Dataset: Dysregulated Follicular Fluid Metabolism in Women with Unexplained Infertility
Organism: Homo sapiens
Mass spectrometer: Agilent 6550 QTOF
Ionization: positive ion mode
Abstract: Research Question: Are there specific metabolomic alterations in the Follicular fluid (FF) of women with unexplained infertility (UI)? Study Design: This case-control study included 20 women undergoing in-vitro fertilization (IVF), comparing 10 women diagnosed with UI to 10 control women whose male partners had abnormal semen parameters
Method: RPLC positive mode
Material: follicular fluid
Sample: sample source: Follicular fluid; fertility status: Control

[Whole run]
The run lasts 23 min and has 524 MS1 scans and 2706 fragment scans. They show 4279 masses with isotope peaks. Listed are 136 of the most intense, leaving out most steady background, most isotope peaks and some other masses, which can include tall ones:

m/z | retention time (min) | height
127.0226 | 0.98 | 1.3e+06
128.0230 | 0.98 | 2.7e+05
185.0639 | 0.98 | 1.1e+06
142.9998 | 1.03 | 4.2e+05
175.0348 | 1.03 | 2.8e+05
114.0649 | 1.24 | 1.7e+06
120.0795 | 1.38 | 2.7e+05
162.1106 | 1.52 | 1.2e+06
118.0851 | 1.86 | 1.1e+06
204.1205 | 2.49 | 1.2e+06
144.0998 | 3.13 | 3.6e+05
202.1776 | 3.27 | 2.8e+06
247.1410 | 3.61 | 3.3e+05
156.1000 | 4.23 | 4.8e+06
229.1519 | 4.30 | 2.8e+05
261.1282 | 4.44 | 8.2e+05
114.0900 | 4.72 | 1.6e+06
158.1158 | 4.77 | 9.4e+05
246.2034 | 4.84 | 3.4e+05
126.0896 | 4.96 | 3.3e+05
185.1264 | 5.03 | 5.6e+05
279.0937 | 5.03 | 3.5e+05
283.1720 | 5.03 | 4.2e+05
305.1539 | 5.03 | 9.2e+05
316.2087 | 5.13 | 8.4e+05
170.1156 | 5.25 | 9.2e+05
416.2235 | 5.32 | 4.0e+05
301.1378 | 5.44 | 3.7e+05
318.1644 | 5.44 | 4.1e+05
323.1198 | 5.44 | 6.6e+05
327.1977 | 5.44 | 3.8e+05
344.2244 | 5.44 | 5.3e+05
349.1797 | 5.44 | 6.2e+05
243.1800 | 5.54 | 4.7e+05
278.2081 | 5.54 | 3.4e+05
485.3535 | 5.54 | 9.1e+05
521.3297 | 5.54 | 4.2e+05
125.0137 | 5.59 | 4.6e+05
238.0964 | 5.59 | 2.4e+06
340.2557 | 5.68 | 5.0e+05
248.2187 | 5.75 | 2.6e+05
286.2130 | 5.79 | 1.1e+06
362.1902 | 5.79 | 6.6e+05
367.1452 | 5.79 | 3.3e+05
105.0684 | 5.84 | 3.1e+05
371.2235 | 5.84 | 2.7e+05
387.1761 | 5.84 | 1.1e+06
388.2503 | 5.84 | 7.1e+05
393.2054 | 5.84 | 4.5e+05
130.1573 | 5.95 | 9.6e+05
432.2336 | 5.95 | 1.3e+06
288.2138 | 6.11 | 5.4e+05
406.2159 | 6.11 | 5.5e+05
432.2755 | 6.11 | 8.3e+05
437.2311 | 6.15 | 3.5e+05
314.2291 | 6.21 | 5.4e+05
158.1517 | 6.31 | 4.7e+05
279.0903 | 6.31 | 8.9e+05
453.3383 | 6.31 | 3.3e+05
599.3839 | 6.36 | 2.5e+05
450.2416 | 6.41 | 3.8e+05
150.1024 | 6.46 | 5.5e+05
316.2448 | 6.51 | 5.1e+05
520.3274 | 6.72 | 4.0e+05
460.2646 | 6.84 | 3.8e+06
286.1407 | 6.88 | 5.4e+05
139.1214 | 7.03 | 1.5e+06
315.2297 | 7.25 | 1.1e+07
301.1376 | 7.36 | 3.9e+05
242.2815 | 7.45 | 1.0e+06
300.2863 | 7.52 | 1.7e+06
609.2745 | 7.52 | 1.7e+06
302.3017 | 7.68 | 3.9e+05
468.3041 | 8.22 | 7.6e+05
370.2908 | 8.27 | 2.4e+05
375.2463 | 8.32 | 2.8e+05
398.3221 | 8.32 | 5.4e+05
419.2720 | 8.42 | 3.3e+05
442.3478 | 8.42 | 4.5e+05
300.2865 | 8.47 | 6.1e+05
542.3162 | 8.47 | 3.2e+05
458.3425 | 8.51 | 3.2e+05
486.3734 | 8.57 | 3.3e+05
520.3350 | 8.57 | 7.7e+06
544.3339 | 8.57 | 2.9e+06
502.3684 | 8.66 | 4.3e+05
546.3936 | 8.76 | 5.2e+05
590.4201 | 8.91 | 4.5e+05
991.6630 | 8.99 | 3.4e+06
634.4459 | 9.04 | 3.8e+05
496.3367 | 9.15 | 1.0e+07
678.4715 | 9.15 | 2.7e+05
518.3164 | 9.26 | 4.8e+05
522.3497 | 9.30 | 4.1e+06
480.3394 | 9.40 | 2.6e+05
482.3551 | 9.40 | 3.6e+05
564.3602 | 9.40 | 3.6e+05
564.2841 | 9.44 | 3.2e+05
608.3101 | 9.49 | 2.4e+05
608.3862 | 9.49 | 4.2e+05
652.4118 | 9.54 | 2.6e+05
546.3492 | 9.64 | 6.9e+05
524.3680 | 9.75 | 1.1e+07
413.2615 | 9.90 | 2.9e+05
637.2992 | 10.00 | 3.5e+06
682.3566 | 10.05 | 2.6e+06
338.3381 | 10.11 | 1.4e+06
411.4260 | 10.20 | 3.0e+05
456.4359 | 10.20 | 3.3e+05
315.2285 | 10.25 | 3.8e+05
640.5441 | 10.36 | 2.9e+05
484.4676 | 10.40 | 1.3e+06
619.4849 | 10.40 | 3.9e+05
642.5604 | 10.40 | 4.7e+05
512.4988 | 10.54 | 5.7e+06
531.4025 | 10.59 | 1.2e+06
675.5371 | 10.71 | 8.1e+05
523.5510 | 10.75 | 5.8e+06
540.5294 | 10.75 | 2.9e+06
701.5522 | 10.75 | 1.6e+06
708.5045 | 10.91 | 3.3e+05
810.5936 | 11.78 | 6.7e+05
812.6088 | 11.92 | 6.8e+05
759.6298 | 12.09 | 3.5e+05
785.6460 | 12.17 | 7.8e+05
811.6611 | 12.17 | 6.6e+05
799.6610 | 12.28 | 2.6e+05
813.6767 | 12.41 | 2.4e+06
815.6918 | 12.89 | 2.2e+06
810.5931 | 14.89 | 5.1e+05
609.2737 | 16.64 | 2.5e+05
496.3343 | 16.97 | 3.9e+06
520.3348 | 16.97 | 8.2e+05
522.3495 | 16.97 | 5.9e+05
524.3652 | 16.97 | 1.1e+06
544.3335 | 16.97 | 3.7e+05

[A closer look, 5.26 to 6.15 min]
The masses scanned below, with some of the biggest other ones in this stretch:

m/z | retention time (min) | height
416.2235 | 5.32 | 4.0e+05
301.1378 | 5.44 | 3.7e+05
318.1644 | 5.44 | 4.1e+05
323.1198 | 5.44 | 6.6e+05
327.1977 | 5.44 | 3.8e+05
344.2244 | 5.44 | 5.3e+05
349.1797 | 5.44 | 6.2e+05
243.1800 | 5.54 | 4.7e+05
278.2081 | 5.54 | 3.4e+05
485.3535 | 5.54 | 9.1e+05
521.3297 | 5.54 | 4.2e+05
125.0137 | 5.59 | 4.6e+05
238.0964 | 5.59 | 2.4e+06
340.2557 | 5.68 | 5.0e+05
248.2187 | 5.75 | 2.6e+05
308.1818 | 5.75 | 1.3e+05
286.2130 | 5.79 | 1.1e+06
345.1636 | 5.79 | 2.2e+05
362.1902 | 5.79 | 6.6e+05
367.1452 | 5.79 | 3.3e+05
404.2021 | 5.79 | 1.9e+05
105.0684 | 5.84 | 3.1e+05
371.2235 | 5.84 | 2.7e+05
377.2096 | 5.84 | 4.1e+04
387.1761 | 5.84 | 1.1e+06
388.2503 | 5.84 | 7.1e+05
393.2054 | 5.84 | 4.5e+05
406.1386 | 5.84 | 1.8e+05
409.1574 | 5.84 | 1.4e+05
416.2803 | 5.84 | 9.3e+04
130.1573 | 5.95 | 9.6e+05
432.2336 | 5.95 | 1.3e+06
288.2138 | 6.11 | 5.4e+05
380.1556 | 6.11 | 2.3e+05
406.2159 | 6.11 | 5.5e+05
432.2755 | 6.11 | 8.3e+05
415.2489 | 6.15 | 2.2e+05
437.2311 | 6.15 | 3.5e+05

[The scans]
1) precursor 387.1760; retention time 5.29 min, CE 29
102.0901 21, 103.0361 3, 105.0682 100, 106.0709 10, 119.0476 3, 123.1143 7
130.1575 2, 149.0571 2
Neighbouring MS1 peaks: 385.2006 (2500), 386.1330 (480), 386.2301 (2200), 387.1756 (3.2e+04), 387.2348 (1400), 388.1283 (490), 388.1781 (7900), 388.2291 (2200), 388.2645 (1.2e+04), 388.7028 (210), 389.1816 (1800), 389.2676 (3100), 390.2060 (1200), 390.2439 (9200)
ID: Tentatively Cc1ccc(C2OC3COC(c4ccc(C)cc4)OC3C(C(O)CO)O2)cc1 (C22H26O6, [M+H]+). A better scan would help confirm this.
Chance of each structure for C22H26O6 [M+H]+: 0.51 Cc1ccc(C2OC3COC(c4ccc(C)cc4)OC3C(C(O)CO)O2)cc1 | 0.03 Cc1ccc(C2OCC(C(O)C(O)C3COC(c4ccc(C)cc4)O3)O2)cc1 | 0.46 something else

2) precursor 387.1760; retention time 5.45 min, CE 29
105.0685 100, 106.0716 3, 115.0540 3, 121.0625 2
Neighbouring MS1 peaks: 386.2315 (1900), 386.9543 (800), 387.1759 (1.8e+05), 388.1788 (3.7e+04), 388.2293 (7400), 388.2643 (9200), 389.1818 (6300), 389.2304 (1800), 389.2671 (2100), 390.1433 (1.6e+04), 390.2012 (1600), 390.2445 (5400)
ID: Tentatively Cc1ccc(C2OC3COC(c4ccc(C)cc4)OC3C(C(O)CO)O2)cc1 (C22H26O6, [M+H]+).
Chance of each structure for C22H26O6 [M+H]+: 0.50 Cc1ccc(C2OC3COC(c4ccc(C)cc4)OC3C(C(O)CO)O2)cc1 | 0.05 Cc1ccc(C2OCC(C3OC(c4ccc(C)cc4)OC3C(O)CO)O2)cc1 | 0.04 Cc1ccc(C2OCC(C(O)C(O)C3COC(c4ccc(C)cc4)O3)O2)cc1 | 0.41 something else

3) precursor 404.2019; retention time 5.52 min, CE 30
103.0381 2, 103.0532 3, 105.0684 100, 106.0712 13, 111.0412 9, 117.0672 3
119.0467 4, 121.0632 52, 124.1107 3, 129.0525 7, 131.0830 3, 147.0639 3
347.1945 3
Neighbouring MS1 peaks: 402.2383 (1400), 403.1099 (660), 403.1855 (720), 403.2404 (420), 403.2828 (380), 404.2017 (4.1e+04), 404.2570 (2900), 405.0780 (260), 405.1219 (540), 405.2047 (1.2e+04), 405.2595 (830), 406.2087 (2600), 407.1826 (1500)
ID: This mass peaks at the same time as that of scan 1, and the two masses fit one molecule, C22H26O6, as [M+H]+ there and [M+NH4]+ here. So this ion is probably C22H30NO6+.
Chance of each structure for C22H26O6 [M+NH4]+: 0.47 Cc1ccc(C2OC3COC(c4ccc(C)cc4)OC3C(C(O)CO)O2)cc1 | 0.09 Cc1ccc(C2OCC(C(O)C(O)C3COC(c4ccc(C)cc4)O3)O2)cc1 | 0.04 Cc1ccccc1C1OC2COC(c3ccccc3C)OC2C(C(O)CO)O1 | 0.03 Cc1ccc(C2OCC(C3OC(c4ccc(C)cc4)OC3C(O)CO)O2)cc1 | 0.37 something else

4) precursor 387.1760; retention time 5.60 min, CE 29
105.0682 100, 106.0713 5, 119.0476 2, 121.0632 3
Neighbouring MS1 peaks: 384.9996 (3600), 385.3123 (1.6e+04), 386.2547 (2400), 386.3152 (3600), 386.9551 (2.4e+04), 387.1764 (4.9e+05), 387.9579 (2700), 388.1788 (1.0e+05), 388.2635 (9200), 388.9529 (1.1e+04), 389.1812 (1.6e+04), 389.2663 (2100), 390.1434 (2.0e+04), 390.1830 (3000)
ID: Tentatively Cc1ccc(C2OC3COC(c4ccc(C)cc4)OC3C(C(O)CO)O2)cc1 (C22H26O6, [M+H]+).
Chance of each structure for C22H26O6 [M+H]+: 0.51 Cc1ccc(C2OC3COC(c4ccc(C)cc4)OC3C(C(O)CO)O2)cc1 | 0.05 Cc1ccc(C2OCC(C3OC(c4ccc(C)cc4)OC3C(O)CO)O2)cc1 | 0.04 Cc1ccc(C2OCC(C(O)C(O)C3COC(c4ccc(C)cc4)O3)O2)cc1 | 0.40 something else

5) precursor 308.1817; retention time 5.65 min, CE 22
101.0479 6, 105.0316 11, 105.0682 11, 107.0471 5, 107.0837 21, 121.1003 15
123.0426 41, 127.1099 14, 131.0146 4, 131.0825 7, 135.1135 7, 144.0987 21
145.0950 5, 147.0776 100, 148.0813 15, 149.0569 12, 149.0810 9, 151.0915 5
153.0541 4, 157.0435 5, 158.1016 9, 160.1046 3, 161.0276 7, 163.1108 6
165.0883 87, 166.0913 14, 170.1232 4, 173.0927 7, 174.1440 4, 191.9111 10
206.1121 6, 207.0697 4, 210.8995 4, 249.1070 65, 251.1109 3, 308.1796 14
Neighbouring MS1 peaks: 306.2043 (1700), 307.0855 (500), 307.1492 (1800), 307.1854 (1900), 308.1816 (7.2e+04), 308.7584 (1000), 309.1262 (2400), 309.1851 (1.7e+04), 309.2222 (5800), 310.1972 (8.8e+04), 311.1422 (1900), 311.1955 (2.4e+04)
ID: Best ion formula, uncertain: C17H26NO4+. A better scan would help confirm this. Some main peaks are unassigned, so the spectrum may be mixed.

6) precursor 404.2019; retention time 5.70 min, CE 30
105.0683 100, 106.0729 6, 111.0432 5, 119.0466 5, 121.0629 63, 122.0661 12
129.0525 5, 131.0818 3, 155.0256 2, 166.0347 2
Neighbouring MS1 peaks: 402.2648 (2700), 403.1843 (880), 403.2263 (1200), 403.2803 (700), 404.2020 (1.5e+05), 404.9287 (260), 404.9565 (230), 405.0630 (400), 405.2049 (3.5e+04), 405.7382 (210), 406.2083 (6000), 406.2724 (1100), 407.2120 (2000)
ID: This mass peaks at the same time as that of scan 1, and the two masses fit one molecule, C22H26O6, as [M+H]+ there and [M+NH4]+ here. That would make the ion C22H30NO6+.
Chance of each structure for C22H26O6 [M+NH4]+: 0.47 Cc1ccc(C2OC3COC(c4ccc(C)cc4)OC3C(C(O)CO)O2)cc1 | 0.09 Cc1ccc(C2OCC(C(O)C(O)C3COC(c4ccc(C)cc4)O3)O2)cc1 | 0.04 Cc1ccccc1C1OC2COC(c3ccccc3C)OC2C(C(O)CO)O1 | 0.03 Cc1ccc(C2OCC(C3OC(c4ccc(C)cc4)OC3C(O)CO)O2)cc1 | 0.37 something else

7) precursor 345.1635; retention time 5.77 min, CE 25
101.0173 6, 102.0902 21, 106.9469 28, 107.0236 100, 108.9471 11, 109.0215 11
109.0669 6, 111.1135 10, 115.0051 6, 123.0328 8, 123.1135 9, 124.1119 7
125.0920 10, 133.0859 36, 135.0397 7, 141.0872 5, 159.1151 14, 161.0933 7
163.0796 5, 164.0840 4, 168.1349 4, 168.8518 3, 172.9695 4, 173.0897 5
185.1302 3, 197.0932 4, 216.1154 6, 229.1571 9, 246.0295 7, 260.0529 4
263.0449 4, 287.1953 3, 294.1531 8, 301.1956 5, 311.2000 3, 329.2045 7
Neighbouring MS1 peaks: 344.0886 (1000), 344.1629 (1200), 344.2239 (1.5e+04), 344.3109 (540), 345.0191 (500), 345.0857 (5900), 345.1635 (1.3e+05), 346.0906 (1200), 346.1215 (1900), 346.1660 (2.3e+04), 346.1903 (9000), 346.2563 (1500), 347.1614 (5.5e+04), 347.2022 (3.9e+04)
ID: Fragments with one fitting formula: 159.1151 C12H15+, 124.1119 C8H14N+. Formula: undetermined. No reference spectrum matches.

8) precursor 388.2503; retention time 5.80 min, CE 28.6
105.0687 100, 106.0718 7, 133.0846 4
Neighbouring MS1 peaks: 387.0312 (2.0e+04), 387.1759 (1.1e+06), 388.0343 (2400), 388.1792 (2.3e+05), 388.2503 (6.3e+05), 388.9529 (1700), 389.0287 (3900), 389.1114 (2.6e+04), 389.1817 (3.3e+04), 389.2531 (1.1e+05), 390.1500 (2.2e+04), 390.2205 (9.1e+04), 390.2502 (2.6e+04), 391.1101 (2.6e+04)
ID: Best ion formula, uncertain: C16H38NO9+. This ion alone may not settle the call.

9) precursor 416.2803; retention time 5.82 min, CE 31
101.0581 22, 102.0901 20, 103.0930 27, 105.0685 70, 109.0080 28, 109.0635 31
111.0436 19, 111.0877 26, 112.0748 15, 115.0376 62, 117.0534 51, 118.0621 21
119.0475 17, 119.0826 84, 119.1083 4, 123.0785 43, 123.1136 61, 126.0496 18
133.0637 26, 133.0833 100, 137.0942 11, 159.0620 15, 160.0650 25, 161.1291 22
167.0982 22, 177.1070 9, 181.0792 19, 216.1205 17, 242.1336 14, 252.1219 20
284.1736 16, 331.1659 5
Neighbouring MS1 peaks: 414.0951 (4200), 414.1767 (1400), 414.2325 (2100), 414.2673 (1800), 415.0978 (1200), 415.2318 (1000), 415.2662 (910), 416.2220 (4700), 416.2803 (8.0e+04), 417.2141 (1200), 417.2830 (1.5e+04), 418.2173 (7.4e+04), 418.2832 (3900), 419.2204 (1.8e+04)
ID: Fragments with one fitting formula: 117.0534 C5H9O3+, 115.0376 C5H7O3+, 111.0436 C6H7O2+, 105.0685 C8H9+. Formula: undetermined. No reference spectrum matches.

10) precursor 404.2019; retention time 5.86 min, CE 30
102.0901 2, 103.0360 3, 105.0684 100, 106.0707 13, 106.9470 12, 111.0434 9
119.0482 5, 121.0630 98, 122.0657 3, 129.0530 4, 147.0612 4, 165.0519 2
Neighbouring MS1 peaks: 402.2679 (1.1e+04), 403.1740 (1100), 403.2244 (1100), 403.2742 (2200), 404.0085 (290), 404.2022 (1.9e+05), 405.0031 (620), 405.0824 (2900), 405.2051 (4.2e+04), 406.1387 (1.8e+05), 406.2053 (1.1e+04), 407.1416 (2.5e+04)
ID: This mass peaks at the same time as that of scan 1, and together they fit one molecule, C22H26O6, as [M+H]+ there and [M+NH4]+ here. That would make the ion C22H30NO6+.
Chance of each structure for C22H26O6 [M+NH4]+: 0.47 Cc1ccc(C2OC3COC(c4ccc(C)cc4)OC3C(C(O)CO)O2)cc1 | 0.09 Cc1ccc(C2OCC(C(O)C(O)C3COC(c4ccc(C)cc4)O3)O2)cc1 | 0.04 Cc1ccccc1C1OC2COC(c3ccccc3C)OC2C(C(O)CO)O1 | 0.03 Cc1ccc(C2OCC(C3OC(c4ccc(C)cc4)OC3C(O)CO)O2)cc1 | 0.37 something else

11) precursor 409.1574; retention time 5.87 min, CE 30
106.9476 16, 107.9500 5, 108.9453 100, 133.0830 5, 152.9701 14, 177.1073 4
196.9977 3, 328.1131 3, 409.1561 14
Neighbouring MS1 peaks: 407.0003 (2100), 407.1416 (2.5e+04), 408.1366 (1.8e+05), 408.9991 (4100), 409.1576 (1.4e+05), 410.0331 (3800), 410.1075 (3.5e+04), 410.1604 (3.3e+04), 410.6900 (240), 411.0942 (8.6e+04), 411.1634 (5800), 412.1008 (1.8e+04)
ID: This mass peaks at the same time as that of scan 1, and together they fit one molecule, C22H26O6, as [M+H]+ there and [M+Na]+ here. So this ion is probably C22H26NaO6+.

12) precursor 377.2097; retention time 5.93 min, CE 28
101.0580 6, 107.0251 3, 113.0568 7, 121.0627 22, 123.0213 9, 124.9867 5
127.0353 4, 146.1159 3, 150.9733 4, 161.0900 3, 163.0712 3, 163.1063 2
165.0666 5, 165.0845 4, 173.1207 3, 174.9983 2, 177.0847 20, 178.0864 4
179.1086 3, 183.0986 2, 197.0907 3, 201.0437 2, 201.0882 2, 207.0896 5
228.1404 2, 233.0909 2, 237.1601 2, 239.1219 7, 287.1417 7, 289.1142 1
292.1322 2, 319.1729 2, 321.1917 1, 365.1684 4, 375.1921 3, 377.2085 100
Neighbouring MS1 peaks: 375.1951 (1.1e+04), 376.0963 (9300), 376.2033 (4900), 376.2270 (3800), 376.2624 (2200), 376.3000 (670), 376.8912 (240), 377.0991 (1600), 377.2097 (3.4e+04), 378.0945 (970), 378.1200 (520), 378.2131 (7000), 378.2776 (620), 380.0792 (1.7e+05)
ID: Fragments with one fitting formula: 163.1063 C6H15N2O3+, 161.0900 C6H13N2O3+. Formula: undetermined. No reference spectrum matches.

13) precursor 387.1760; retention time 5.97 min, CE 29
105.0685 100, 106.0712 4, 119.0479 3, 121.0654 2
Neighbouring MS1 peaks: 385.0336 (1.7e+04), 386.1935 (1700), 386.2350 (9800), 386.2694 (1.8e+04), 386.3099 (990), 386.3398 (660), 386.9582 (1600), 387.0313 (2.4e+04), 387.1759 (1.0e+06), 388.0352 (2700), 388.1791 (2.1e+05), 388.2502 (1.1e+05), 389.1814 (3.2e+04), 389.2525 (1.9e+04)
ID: Tentatively Cc1ccc(C2OC3COC(c4ccc(C)cc4)OC3C(C(O)CO)O2)cc1 (C22H26O6, [M+H]+).
Chance of each structure for C22H26O6 [M+H]+: 0.51 Cc1ccc(C2OC3COC(c4ccc(C)cc4)OC3C(C(O)CO)O2)cc1 | 0.05 Cc1ccc(C2OCC(C3OC(c4ccc(C)cc4)OC3C(O)CO)O2)cc1 | 0.04 Cc1ccc(C2OCC(C(O)C(O)C3COC(c4ccc(C)cc4)O3)O2)cc1 | 0.40 something else

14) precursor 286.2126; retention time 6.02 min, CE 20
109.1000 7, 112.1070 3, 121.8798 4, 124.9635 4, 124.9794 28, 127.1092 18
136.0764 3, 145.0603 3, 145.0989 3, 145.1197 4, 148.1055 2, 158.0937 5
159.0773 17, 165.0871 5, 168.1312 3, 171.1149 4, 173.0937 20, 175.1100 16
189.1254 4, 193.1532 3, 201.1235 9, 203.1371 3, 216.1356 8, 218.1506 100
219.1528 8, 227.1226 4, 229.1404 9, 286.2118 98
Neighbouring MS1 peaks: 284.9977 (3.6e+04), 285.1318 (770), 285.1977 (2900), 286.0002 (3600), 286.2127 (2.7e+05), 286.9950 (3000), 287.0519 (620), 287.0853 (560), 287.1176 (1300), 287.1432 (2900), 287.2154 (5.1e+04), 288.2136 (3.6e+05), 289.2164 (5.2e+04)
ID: Neutral losses: C5H8 to 218.1506. Fragments with one fitting formula: 109.1000 C8H13+. Formula: undetermined. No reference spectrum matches.

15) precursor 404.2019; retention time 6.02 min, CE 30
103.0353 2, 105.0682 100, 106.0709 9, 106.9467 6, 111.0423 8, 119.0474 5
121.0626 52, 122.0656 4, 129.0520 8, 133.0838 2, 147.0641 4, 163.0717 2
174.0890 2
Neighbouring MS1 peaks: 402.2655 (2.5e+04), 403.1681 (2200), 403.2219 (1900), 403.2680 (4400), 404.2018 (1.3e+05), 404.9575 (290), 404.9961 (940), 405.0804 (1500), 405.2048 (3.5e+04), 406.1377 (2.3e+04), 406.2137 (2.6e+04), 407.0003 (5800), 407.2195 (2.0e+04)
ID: This mass peaks at the same time as that of scan 1, and the two masses fit one molecule, C22H26O6, as [M+H]+ there and [M+NH4]+ here. That would make the ion C22H30NO6+.
Chance of each structure for C22H26O6 [M+NH4]+: 0.28 Cc1ccc(C2OC3COC(c4ccc(C)cc4)OC3C(C(O)CO)O2)cc1 | 0.09 Cc1ccc(C2OCC(C3OC(c4ccc(C)cc4)OC3C(O)CO)O2)cc1 | 0.08 Cc1ccc(C2OCC(C(O)C(O)C3COC(c4ccc(C)cc4)O3)O2)cc1 | 0.06 Cc1ccc(COC2OC3COC(c4ccc(C)cc4)OC3C(O)C2O)cc1 | 0.04 CC1(c2ccccc2)OC2COC(C)(c3ccccc3)OC2C(C(O)CO)O1 | 0.45 something else

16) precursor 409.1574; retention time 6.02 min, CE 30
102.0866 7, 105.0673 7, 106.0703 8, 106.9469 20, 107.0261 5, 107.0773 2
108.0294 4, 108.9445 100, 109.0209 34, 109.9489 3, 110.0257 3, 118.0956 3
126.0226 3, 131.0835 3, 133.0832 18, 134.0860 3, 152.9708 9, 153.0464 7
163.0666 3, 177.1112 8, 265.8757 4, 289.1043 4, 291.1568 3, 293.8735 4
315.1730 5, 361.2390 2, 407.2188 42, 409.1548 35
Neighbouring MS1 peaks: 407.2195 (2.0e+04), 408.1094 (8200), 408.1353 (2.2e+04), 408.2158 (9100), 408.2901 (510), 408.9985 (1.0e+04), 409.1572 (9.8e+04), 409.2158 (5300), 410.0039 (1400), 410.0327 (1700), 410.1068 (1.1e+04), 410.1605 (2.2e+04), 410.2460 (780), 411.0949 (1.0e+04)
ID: This mass peaks at the same time as that of scan 1, and the two masses fit one molecule, C22H26O6, as [M+H]+ there and [M+Na]+ here. The ion is then C22H26NaO6+.

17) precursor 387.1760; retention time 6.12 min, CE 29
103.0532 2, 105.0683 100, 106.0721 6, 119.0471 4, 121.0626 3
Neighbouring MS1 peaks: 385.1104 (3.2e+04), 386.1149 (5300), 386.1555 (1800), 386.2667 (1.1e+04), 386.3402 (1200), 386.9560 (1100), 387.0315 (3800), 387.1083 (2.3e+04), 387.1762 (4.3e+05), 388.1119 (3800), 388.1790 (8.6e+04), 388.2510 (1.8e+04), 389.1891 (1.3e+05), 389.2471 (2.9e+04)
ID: Tentatively Cc1ccc(C2OC3COC(c4ccc(C)cc4)OC3C(C(O)CO)O2)cc1 (C22H26O6, [M+H]+).
Chance of each structure for C22H26O6 [M+H]+: 0.51 Cc1ccc(C2OC3COC(c4ccc(C)cc4)OC3C(C(O)CO)O2)cc1 | 0.05 Cc1ccc(C2OCC(C3OC(c4ccc(C)cc4)OC3C(O)CO)O2)cc1 | 0.04 Cc1ccc(C2OCC(C(O)C(O)C3COC(c4ccc(C)cc4)O3)O2)cc1 | 0.40 something else

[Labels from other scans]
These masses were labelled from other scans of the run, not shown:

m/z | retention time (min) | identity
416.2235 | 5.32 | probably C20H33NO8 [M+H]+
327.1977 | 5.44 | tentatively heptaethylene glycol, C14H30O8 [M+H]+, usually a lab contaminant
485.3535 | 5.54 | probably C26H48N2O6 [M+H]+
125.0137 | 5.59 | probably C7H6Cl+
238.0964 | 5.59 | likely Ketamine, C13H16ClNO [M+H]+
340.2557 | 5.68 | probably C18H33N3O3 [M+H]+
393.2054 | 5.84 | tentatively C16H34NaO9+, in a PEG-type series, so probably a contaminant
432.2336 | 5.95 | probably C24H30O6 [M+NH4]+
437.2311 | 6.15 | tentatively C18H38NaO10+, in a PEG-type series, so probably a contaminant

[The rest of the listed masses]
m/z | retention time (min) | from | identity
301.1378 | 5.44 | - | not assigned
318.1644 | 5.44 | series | probably an ethoxylated polymer, one of a series with steps of C2H4O
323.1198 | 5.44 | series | probably an ethoxylated polymer, one of a series with steps of C2H4O
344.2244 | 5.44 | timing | probably [M+NH4]+ of the molecule that gives 327.1977 (tentatively heptaethylene glycol), usually a lab contaminant
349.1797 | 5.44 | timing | probably [M+Na]+ of the molecule that gives 327.1977 (tentatively heptaethylene glycol), usually a lab contaminant
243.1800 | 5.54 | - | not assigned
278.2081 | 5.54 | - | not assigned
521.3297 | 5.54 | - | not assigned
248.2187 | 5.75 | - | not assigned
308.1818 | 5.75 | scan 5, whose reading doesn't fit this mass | not assigned
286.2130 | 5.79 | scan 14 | not assigned
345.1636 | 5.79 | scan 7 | not assigned
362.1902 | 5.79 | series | probably an ethoxylated polymer, one of a series with steps of C2H4O
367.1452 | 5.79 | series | probably an ethoxylated polymer, one of a series with steps of C2H4O
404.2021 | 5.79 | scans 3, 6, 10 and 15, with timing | probably [M+NH4]+ of the molecule that gives 387.1761 (C22H26O6)
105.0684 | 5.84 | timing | probably an in-source fragment of the molecule that gives 387.1761 (C22H26O6)
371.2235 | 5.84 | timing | probably [M+H]+ of the molecule that gives 393.2054 (tentatively C16H34O9), in a PEG-type series, so probably a contaminant
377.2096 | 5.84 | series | probably an ethoxylated polymer, one of a series with steps of C2H4O
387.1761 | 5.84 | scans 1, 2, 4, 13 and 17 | tentatively Cc1ccc(C2OC3COC(c4ccc(C)cc4)OC3C(C(O)CO)O2)cc1, C22H26O6 [M+H]+
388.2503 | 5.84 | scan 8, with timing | probably [M+NH4]+ of the molecule that gives 393.2054 (tentatively C16H34O9), in a PEG-type series, so probably a contaminant
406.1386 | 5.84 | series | probably an ethoxylated polymer, one of a series with steps of C2H4O
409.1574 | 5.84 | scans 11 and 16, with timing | probably [M+Na]+ of the molecule that gives 387.1761 (C22H26O6)
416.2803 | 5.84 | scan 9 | not assigned
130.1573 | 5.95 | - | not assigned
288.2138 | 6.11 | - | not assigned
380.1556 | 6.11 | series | probably an ethoxylated polymer, one of a series with steps of C2H4O
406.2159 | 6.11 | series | probably an ethoxylated polymer, one of a series with steps of C2H4O
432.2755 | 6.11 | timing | probably [M+NH4]+ of the molecule that gives 437.2311 (tentatively C18H38O10), in a PEG-type series, so probably a contaminant
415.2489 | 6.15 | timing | probably [M+H]+ of the molecule that gives 437.2311 (tentatively C18H38O10), in a PEG-type series, so probably a contaminant

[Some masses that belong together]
- At 5.44 min, 3 masses probably come from one molecule, tentatively heptaethylene glycol (C14H30O8), usually a lab contaminant: 327.1977 [M+H]+, 349.1797 [M+Na]+ and 344.2244 [M+NH4]+.
- At 5.84 min, 4 masses probably come from one molecule, tentatively Cc1ccc(C2OC3COC(c4ccc(C)cc4)OC3C(C(O)CO)O2)cc1 (C22H26O6): 387.1761 [M+H]+, 409.1574 [M+Na]+, 404.2021 [M+NH4]+ and 105.0684 fragment.
- At 5.84 min, 3 masses probably come from one molecule, C16H34O9, in a PEG-type series, so probably a contaminant: 393.2054 [M+Na]+, 371.2235 [M+H]+ and 388.2503 [M+NH4]+.
- At 6.15 min, 3 masses probably come from one molecule, C18H38O10, in a PEG-type series, so probably a contaminant: 437.2311 [M+Na]+, 415.2489 [M+H]+ and 432.2755 [M+NH4]+.